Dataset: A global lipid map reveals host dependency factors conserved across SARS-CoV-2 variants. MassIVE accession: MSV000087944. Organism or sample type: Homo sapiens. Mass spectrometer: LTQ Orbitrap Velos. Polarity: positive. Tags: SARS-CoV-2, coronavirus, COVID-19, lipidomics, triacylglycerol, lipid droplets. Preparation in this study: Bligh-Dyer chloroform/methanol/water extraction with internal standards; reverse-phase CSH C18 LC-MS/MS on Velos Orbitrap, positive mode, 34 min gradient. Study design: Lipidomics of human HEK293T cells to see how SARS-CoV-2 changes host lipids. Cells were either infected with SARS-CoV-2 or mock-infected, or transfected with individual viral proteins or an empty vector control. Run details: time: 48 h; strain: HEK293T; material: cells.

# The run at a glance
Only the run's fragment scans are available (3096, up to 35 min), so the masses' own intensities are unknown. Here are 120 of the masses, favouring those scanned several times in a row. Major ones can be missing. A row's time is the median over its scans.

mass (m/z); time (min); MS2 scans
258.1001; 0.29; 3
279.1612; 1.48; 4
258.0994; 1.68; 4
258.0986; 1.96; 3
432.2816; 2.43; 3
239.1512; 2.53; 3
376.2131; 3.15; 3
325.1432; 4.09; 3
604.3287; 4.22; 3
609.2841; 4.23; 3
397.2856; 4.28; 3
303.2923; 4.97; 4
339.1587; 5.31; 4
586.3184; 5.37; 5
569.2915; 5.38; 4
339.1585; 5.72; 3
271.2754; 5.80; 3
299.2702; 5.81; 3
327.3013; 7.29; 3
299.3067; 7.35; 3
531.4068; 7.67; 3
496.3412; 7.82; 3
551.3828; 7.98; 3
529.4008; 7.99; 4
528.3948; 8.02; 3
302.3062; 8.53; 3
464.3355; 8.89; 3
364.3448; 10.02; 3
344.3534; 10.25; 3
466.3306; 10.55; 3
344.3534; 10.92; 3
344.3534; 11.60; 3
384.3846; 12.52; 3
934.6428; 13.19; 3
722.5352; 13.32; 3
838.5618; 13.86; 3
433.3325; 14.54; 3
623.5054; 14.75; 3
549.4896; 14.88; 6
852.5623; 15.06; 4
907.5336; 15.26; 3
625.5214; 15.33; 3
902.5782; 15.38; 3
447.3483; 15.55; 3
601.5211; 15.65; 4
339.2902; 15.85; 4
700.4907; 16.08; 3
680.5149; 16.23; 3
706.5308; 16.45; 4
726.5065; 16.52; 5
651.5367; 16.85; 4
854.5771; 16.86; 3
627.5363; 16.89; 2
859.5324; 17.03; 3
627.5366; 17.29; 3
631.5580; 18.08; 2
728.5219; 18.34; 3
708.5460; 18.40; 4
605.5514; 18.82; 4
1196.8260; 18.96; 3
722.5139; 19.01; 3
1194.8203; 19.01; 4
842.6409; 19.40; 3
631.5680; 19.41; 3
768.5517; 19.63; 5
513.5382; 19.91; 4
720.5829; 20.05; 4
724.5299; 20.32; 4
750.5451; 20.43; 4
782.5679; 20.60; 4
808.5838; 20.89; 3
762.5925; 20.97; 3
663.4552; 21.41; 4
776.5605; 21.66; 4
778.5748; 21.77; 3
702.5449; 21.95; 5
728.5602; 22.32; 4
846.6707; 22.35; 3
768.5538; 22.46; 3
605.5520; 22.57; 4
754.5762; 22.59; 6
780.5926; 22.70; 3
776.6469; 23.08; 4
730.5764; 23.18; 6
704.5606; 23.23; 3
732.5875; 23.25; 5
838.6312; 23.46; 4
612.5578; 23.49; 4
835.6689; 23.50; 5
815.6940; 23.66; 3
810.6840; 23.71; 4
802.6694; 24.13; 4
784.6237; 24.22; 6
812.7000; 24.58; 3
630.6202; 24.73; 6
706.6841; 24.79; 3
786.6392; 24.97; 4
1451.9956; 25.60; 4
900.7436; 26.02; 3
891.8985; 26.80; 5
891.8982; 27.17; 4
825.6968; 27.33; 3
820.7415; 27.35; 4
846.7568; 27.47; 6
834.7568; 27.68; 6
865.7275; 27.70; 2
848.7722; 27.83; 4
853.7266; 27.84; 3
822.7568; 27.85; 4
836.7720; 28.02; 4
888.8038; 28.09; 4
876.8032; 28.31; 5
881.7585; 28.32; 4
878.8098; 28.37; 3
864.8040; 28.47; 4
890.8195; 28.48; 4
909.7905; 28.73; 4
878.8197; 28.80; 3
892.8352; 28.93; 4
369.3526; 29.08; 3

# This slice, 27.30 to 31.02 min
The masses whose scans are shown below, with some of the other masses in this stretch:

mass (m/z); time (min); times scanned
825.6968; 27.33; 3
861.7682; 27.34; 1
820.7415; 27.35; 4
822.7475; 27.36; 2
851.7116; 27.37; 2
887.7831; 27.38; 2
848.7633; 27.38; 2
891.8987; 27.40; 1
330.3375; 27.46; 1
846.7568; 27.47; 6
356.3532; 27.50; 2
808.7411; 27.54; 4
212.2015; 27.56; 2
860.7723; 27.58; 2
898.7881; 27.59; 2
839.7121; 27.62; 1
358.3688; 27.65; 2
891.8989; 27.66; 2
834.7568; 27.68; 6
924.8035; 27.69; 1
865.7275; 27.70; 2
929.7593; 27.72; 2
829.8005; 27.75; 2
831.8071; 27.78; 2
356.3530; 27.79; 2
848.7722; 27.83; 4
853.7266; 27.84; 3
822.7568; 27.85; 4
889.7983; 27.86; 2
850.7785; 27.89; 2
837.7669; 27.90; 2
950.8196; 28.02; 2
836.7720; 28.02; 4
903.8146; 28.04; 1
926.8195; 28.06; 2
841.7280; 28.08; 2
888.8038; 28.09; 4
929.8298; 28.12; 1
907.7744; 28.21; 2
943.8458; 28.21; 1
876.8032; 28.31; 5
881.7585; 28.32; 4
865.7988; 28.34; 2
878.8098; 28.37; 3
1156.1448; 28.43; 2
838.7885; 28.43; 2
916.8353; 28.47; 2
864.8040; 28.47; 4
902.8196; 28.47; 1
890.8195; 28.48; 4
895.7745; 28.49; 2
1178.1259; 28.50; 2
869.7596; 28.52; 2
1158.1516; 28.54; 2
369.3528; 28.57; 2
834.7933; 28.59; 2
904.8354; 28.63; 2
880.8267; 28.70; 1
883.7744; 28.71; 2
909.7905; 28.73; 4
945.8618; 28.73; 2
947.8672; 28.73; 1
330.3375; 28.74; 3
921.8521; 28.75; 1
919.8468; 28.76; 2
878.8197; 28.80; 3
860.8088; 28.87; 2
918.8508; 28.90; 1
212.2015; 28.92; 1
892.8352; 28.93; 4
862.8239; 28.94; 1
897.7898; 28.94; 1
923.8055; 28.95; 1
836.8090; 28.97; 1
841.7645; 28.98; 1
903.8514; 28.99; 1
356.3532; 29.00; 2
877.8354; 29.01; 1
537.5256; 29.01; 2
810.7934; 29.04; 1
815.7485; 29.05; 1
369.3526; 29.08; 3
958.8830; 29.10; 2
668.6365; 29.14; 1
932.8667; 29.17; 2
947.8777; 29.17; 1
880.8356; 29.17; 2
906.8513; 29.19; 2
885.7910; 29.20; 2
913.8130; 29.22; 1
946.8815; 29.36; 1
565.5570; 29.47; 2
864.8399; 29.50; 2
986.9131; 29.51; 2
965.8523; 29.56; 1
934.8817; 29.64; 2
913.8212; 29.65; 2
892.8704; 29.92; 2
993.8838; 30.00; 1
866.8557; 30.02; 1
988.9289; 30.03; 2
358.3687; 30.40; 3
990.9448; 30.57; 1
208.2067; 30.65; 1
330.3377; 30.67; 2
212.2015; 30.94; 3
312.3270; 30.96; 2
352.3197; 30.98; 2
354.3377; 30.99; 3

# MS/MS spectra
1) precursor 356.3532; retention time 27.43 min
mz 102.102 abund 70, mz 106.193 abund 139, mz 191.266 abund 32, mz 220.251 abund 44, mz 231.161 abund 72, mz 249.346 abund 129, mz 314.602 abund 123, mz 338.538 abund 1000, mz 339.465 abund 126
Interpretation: Ion formula C22H46NO2+; adduct and structure open. Some main peaks are unassigned, so the spectrum may be mixed.

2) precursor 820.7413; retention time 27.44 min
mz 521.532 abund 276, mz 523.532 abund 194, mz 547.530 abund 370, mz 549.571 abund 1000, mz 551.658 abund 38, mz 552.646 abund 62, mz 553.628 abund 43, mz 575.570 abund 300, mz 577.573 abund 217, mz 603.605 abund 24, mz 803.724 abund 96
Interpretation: Ion formula C51H98NO6+; adduct and structure open. This scan alone may not settle the call.

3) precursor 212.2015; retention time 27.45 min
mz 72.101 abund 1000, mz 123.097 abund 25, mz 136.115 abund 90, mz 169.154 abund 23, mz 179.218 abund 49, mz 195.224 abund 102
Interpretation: Ion formula probably C13H26NO+. Some main peaks are unassigned, so the spectrum may be mixed.

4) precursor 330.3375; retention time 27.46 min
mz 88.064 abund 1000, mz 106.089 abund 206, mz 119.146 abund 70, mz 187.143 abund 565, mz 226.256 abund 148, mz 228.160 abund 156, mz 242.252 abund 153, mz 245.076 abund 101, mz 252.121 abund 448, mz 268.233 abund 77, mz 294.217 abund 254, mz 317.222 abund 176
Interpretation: Ion formula probably C20H44NO2+. Some main peaks are unassigned, so the spectrum may be mixed.

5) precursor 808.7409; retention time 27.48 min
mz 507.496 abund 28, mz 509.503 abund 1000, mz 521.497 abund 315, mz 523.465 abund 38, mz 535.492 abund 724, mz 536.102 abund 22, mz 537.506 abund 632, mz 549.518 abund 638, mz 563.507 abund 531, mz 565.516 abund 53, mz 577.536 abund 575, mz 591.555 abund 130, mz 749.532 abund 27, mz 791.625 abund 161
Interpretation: Ion formula probably C50H98NO6+.

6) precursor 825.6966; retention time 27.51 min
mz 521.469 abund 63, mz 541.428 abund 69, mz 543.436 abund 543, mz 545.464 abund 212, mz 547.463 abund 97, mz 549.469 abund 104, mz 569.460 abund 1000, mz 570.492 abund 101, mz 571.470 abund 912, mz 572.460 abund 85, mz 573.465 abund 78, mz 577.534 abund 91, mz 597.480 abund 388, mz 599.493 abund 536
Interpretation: Ion formula C51H94NaO6+; adduct and structure open. This scan alone may not settle the call.

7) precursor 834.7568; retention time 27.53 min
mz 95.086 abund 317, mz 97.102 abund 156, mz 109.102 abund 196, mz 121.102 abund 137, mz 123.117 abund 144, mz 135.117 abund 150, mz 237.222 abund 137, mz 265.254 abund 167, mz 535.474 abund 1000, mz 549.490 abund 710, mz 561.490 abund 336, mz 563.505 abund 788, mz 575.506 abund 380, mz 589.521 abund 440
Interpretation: [M+NH4]+ of TG 49:2, C52H96O6 (rule-based lipid annotation). Only the total of carbons and double bonds is known.
Peak assignments:
  95.086 C7H11+
  97.102 C7H13+
  109.102 C8H13+
  121.102 C9H13+
  123.117 C9H15+
  135.117 C10H15+
  237.222 C16H29O+
  265.254 C18H33O+
  535.474 C34H63O4+
  549.490 C35H65O4+
  561.490 C36H65O4+
  563.505 C36H67O4+
  575.506 C37H67O4+
  589.521 C38H69O4+

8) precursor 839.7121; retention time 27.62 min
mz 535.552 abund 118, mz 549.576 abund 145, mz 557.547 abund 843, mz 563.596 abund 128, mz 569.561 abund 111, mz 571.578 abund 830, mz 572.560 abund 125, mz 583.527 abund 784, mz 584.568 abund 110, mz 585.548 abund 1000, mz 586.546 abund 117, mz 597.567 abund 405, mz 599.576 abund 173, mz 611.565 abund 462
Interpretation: Comes out with scan 7, and the two masses fit one molecule, C52H96O6, as [M+NH4]+ there and [M+Na]+ here. The ion is then C52H96NaO6+.

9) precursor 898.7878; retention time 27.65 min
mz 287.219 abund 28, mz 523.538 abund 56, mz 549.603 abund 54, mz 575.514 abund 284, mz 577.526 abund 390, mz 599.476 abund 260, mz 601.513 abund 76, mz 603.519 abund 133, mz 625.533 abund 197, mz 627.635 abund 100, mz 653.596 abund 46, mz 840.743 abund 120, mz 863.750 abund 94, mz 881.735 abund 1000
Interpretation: Ion formula probably C57H104NO6+.

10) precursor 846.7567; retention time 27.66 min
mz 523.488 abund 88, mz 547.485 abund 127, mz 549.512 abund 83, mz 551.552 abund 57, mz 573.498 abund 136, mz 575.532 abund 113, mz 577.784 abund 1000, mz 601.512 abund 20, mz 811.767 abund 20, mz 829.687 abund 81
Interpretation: Ion formula C53H100NO6+; adduct and structure open. This scan alone may not settle the call. Some main peaks are unassigned, so the spectrum may be mixed.

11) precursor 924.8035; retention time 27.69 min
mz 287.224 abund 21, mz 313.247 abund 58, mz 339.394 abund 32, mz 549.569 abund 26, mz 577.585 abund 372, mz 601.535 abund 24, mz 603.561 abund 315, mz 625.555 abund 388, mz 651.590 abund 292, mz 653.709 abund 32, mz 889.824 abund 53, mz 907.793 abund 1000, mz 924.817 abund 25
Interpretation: Ion formula C59H106NO6+; adduct and structure open. This scan alone may not settle the call.

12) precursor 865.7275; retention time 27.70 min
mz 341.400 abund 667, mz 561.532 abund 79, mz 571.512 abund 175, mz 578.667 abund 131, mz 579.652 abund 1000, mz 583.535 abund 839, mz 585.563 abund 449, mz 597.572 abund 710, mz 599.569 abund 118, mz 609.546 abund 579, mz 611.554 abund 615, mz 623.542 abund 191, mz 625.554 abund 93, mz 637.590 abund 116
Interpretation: Ion formula C54H98NaO6+; adduct and structure open. This scan alone may not settle the call.

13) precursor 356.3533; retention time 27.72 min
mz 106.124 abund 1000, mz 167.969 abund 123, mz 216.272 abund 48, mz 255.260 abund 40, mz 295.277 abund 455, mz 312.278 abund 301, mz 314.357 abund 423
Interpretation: Ion formula C22H46NO2+; adduct and structure open.

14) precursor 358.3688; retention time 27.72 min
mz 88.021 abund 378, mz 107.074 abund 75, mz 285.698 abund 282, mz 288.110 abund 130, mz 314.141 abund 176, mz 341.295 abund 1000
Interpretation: Ion formula probably C22H48NO2+.

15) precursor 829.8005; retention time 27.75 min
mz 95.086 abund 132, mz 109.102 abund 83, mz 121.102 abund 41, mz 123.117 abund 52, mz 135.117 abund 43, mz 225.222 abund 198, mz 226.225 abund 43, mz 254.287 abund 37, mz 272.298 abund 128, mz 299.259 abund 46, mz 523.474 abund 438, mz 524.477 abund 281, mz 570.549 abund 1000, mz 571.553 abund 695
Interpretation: Small ions: 123.117 C9H15+, 109.102 C8H13+, 95.086 C7H11+.

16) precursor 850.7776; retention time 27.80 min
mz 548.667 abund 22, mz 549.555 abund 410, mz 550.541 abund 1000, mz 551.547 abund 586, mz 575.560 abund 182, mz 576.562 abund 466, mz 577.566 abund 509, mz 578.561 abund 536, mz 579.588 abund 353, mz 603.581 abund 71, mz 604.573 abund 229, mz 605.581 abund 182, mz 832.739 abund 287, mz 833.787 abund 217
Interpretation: Ion formula probably C53H102NO6+. What was isolated is the M+2 isotope of that ion.

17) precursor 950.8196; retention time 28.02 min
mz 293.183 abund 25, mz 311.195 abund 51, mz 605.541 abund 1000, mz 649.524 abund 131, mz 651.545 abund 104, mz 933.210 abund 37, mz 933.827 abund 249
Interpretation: Ion formula C61H108NO6+; adduct and structure open. Estimated probability 0.98.
Peak assignments:
  605.541 C38H71NO4+•
  651.545 C39H73NO6+•

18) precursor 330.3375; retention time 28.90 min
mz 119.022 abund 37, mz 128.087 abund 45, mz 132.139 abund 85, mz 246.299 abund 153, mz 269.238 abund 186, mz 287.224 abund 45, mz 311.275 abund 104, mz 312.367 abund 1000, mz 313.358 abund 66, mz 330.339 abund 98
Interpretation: Ion formula probably C20H44NO2+. Some main peaks are unassigned, so the spectrum may be mixed.

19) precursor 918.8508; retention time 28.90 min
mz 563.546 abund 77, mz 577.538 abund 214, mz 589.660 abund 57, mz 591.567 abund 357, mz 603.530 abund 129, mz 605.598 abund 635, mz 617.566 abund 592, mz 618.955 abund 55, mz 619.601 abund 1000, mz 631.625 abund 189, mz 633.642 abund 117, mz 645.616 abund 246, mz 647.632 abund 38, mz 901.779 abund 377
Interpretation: Ion formula probably C58H112NO6+.

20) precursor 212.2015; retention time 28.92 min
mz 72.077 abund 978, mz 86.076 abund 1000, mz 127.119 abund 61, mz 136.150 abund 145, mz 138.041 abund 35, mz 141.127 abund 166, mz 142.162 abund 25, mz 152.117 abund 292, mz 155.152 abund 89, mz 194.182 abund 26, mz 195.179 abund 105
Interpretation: Ion formula probably C13H26NO+. Some main peaks are unassigned, so the spectrum may be mixed.

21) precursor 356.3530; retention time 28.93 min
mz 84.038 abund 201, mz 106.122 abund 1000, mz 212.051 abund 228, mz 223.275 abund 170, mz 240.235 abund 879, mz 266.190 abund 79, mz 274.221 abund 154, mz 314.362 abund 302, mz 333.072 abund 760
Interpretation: Ion formula probably C22H46NO2+. Some main peaks are unassigned, so the spectrum may be mixed.

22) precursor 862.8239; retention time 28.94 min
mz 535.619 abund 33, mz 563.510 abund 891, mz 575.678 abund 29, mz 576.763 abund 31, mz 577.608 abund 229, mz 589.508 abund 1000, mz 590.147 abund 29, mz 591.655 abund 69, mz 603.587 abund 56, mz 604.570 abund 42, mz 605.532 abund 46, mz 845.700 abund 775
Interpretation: Ion formula C55H108NO5+; adduct and structure open. This scan alone may not settle the call. Some main peaks are unassigned, so the spectrum may be mixed.

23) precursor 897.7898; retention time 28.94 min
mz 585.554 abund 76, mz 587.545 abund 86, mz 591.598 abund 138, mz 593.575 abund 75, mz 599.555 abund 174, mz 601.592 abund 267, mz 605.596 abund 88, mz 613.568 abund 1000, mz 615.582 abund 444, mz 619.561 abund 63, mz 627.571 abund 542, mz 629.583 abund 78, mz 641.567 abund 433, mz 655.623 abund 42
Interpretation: Ion formula C56H106NaO6+; adduct and structure open. Another ion of the same compound would help confirm this.

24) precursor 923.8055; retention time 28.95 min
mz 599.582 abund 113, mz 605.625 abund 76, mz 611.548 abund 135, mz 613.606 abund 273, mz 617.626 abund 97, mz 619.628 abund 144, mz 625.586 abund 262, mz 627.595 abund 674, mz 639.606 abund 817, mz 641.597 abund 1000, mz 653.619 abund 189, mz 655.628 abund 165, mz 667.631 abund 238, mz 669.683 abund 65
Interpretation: Ion formula C58H108NaO6+; adduct and structure open. Another ion of the same compound would help confirm this.

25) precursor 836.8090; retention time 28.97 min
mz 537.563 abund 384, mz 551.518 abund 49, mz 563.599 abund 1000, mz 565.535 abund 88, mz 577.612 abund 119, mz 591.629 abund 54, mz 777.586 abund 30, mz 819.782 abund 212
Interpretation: Ion formula probably C53H106NO5+. This scan alone may not settle the call.

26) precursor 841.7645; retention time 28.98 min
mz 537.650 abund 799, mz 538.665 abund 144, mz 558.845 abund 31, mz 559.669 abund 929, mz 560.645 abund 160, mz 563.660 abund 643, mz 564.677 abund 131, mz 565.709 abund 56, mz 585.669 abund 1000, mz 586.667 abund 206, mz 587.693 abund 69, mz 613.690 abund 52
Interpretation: Ion formula probably C53H102NaO5+. Another ion of the same compound would help confirm this.

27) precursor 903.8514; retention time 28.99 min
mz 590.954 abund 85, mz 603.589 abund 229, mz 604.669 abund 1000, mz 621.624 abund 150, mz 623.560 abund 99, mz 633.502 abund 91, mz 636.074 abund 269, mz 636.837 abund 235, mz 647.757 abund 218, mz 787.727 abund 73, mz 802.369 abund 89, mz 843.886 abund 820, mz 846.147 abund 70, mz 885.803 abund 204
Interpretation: Ion formula probably C57H111N2O5+. Another ion of the same compound would help confirm this.

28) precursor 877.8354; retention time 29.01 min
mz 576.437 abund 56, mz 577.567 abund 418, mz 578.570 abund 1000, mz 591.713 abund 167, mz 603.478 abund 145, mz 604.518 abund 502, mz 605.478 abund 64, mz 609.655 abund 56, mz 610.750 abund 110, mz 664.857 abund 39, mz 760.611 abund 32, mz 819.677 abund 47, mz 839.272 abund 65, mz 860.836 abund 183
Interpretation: Ion formula probably C55H109N2O5+. This scan alone may not settle the call.

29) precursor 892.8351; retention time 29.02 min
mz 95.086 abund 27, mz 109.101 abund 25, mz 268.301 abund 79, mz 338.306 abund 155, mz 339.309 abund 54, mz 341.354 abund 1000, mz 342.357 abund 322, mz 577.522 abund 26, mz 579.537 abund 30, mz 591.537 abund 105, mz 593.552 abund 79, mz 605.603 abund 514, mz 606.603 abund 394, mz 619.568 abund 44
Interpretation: Ion formula C56H110NO6+; adduct and structure open. Some main peaks are unassigned, so the spectrum may be mixed.

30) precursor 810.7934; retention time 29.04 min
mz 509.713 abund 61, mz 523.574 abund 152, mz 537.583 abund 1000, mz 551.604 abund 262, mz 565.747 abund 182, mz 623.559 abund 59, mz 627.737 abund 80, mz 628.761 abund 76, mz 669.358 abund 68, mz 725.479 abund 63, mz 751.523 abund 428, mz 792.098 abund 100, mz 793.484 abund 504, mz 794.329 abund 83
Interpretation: Ion formula probably C51H104NO5+.

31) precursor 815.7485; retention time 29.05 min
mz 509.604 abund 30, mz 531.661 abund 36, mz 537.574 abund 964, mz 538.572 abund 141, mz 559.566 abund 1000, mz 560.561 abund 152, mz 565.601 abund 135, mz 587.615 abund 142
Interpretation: Ion formula probably C51H100NaO5+. Another ion of the same compound would help confirm this.

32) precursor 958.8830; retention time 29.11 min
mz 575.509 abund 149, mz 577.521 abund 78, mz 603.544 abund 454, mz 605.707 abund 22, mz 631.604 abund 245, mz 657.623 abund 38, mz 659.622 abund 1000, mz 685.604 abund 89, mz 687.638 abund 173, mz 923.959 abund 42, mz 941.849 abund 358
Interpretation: Ion formula probably C61H116NO6+. This scan alone may not settle the call. Estimated probability 0.84.
Peak assignments:
  577.521 C37H69O4+
  631.604 C42H79O3+
  659.622 C40H83O6+

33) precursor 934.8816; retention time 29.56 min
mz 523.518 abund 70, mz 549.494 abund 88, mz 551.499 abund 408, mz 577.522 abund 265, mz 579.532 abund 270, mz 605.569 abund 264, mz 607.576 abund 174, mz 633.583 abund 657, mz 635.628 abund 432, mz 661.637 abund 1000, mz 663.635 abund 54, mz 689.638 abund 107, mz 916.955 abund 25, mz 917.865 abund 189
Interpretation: Ion formula C59H116NO6+; adduct and structure open. Estimated probability 0.97.
Peak assignments:
  577.522 C37H69O4+
  633.583 C41H77O4+

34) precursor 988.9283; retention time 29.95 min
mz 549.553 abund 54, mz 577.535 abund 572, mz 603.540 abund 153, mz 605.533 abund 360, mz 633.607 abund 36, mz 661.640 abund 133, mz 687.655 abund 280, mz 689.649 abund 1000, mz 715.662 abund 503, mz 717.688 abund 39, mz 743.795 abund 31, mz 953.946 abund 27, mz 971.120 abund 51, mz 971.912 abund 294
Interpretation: Ion formula C63H122NO6+; adduct and structure open. Estimated probability 1.00.
Peak assignments:
  687.655 C45H85NO3+•
  689.649 C45H85O4+
  715.662 C47H87O4+

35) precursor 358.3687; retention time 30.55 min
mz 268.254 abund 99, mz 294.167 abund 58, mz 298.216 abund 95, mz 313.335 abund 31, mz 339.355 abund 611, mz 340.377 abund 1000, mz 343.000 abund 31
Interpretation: Ion formula probably C22H48NO2+. This scan alone may not settle the call. Some main peaks are unassigned, so the spectrum may be mixed.

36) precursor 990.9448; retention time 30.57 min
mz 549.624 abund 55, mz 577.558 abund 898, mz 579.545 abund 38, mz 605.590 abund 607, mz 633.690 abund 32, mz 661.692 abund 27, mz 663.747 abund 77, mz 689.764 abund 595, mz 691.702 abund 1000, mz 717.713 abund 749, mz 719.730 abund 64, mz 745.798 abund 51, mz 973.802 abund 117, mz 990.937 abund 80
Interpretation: Ion formula C63H124NO6+; adduct and structure open. Estimated probability 0.96. Class: Glycerolipids. This scan alone may not settle the call.
Peak assignments:
  577.558 C38H73O3+
  605.590 C40H77O3+
  717.713 C48H93O3+
  719.730 C48H95O3+
  990.937 C63H124NO6+ precursor

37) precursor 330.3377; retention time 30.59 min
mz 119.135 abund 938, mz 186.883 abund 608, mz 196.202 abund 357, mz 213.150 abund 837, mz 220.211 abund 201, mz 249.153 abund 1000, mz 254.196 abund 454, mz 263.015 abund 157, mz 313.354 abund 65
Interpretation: Ion formula probably C20H44NO2+. Some main peaks are unassigned, so the spectrum may be mixed.

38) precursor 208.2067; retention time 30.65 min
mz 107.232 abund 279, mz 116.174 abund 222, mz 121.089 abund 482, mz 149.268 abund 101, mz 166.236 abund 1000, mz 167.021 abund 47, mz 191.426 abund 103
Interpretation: Ion formula probably C14H26N+. This scan alone may not settle the call. Some main peaks are unassigned, so the spectrum may be mixed.

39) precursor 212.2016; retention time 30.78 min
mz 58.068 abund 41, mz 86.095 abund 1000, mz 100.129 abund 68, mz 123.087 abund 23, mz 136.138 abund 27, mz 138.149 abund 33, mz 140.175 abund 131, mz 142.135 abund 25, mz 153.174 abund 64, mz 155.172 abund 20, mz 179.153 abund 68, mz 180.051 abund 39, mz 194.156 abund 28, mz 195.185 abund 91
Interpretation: Ion formula C13H26NO+; adduct and structure open. This scan alone may not settle the call. Some main peaks are unassigned, so the spectrum may be mixed.

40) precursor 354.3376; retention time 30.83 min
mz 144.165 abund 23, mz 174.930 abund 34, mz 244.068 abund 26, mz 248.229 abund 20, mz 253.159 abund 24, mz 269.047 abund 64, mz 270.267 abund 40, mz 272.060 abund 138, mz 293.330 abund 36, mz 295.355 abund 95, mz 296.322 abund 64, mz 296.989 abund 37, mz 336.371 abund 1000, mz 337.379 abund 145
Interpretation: Ion formula probably C22H44NO2+. Some main peaks are unassigned, so the spectrum may be mixed.

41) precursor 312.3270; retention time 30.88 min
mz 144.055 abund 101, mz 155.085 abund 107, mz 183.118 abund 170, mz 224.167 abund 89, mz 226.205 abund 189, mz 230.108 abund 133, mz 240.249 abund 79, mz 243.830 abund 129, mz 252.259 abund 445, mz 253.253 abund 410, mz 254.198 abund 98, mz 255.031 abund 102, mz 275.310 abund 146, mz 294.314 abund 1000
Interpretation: Ion formula probably C20H42NO+.

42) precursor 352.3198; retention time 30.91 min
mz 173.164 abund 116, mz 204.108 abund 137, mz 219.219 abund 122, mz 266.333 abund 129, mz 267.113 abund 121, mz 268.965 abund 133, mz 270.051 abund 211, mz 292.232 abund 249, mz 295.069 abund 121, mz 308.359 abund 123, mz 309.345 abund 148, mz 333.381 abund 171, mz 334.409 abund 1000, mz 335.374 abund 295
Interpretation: Ion formula probably C20H43NNaO2+. Another ion of the same compound would help confirm this. Some main peaks are unassigned, so the spectrum may be mixed.

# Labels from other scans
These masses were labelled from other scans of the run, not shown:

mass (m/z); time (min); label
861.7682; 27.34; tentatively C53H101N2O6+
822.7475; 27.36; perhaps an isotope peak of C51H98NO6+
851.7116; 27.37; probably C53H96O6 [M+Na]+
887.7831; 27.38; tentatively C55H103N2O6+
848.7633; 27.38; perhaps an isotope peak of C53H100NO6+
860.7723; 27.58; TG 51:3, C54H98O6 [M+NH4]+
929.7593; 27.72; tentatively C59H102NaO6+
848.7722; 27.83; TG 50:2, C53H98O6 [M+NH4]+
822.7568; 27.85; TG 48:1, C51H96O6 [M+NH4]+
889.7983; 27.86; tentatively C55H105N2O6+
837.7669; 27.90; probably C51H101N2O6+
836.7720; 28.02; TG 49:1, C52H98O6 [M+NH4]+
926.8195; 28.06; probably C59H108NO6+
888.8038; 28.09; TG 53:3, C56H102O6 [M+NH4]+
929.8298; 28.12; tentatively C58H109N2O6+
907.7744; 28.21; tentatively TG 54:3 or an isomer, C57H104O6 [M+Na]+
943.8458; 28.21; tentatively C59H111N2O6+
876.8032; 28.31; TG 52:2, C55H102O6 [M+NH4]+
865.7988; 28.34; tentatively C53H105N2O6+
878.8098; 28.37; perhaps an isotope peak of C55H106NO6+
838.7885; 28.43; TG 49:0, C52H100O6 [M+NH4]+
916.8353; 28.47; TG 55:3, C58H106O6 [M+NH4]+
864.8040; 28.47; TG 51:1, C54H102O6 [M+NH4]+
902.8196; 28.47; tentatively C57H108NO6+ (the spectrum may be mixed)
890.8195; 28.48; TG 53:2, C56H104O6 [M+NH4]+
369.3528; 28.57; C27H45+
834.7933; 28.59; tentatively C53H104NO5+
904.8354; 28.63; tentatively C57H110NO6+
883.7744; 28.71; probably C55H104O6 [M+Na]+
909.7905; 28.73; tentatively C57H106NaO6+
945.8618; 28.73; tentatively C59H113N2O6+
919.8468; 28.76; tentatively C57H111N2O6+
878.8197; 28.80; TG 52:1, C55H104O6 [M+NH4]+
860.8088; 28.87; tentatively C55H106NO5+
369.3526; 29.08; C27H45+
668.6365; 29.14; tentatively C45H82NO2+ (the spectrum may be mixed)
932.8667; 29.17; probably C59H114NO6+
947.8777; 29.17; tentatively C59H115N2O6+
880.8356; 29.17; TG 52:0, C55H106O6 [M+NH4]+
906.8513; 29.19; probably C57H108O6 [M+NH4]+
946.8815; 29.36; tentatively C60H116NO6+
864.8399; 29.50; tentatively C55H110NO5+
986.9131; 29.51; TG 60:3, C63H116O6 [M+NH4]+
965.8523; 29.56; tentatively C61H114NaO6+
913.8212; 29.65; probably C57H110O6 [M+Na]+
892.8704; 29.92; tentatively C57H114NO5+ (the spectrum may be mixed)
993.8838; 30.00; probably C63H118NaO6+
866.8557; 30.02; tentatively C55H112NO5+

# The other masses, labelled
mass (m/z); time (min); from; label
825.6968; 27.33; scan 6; probably C51H94NaO6+
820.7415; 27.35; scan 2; probably C51H98NO6+
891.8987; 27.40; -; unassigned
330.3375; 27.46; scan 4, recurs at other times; tentatively C20H44NO2+ (the spectrum may be mixed) (perhaps background, or a peak's tail)
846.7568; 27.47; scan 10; probably C53H100NO6+ (the spectrum may be mixed)
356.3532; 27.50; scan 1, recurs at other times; probably C22H46NO2+ (the spectrum may be mixed) (perhaps background, or a peak's tail)
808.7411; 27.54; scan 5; tentatively C50H98NO6+
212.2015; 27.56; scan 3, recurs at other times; tentatively C13H26NO+ (the spectrum may be mixed) (perhaps background, or a peak's tail)
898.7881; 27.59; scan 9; tentatively C57H104NO6+
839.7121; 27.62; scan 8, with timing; probably [M+Na]+ of the molecule that gives 834.7568 (TG 49:2)
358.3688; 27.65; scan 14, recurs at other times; tentatively C22H48NO2+ (perhaps background, or a peak's tail)
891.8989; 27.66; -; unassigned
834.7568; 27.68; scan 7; TG 49:2, C52H96O6 [M+NH4]+
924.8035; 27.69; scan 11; probably C59H106NO6+
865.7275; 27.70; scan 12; probably C54H98NaO6+
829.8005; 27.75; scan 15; unassigned
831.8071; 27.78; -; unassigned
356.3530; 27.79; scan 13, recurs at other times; probably C22H46NO2+ (perhaps background, or a peak's tail)
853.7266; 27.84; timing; probably [M+Na]+ of the molecule that gives 848.7722 (TG 50:2)
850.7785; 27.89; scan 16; perhaps an isotope peak of C53H102NO6+
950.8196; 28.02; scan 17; C61H108NO6+
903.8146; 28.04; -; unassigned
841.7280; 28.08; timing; probably [M+Na]+ of the molecule that gives 836.7720 (TG 49:1)
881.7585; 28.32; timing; probably [M+Na]+ of the molecule that gives 876.8032 (TG 52:2)
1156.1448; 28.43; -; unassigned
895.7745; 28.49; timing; probably [M+Na]+ of the molecule that gives 890.8195 (TG 53:2)
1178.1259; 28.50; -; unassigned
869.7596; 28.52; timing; probably [M+Na]+ of the molecule that gives 864.8040 (TG 51:1)
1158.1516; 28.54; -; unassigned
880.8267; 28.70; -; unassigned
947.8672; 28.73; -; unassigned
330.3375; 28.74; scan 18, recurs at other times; tentatively C20H44NO2+ (the spectrum may be mixed) (perhaps background, or a peak's tail)
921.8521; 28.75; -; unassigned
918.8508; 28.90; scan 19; tentatively C58H112NO6+
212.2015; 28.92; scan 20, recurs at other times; tentatively C13H26NO+ (the spectrum may be mixed) (perhaps background, or a peak's tail)
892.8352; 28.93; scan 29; probably C56H110NO6+ (the spectrum may be mixed)
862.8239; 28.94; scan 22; probably C55H108NO5+ (the spectrum may be mixed)
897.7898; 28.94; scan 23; probably C56H106NaO6+
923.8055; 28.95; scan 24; probably C58H108NaO6+
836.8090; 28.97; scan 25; tentatively C53H106NO5+
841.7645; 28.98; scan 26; tentatively C53H102NaO5+
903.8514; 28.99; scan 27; tentatively C57H111N2O5+
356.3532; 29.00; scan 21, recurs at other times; tentatively C22H46NO2+ (the spectrum may be mixed) (perhaps background, or a peak's tail)
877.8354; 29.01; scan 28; tentatively C55H109N2O5+
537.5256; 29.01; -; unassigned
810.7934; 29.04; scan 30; tentatively C51H104NO5+
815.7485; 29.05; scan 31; tentatively C51H100NaO5+
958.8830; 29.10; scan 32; tentatively C61H116NO6+
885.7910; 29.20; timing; probably [M+Na]+ of the molecule that gives 880.8356 (TG 52:0)
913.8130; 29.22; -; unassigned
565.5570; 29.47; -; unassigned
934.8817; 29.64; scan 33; C59H116NO6+
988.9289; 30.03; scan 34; C63H122NO6+
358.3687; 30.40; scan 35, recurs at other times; tentatively C22H48NO2+ (the spectrum may be mixed) (perhaps background, or a peak's tail)
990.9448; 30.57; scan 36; probably C63H124NO6+
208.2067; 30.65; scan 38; tentatively C14H26N+ (the spectrum may be mixed)
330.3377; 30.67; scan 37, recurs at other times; tentatively C20H44NO2+ (the spectrum may be mixed) (perhaps background, or a peak's tail)
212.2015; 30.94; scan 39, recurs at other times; probably C13H26NO+ (the spectrum may be mixed) (perhaps background, or a peak's tail)
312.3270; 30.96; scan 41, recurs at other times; tentatively C20H42NO+ (perhaps background, or a peak's tail)
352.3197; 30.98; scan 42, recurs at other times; tentatively C20H43NNaO2+ (the spectrum may be mixed) (perhaps background, or a peak's tail)
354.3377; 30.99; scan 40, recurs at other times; tentatively C22H44NO2+ (the spectrum may be mixed) (perhaps background, or a peak's tail)

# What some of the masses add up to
- At 27.68 min, 2 masses probably come from one molecule, TG 49:2 (C52H96O6): 834.7568 [M+NH4]+ and 839.7121 [M+Na]+.
- At 27.83 min, 2 masses probably come from one molecule, TG 50:2 (C53H98O6): 848.7722 [M+NH4]+ and 853.7266 [M+Na]+.
- At 28.02 min, 2 masses probably come from one molecule, TG 49:1 (C52H98O6): 836.7720 [M+NH4]+ and 841.7280 [M+Na]+.
- At 28.31 min, 2 masses probably come from one molecule, TG 52:2 (C55H102O6): 876.8032 [M+NH4]+ and 881.7585 [M+Na]+.
- At 28.47 min, 2 masses probably come from one molecule, TG 51:1 (C54H102O6): 864.8040 [M+NH4]+ and 869.7596 [M+Na]+.
- At 28.48 min, 2 masses probably come from one molecule, TG 53:2 (C56H104O6): 890.8195 [M+NH4]+ and 895.7745 [M+Na]+.
- At 29.17 min, 2 masses probably come from one molecule, TG 52:0 (C55H106O6): 880.8356 [M+NH4]+ and 885.7910 [M+Na]+.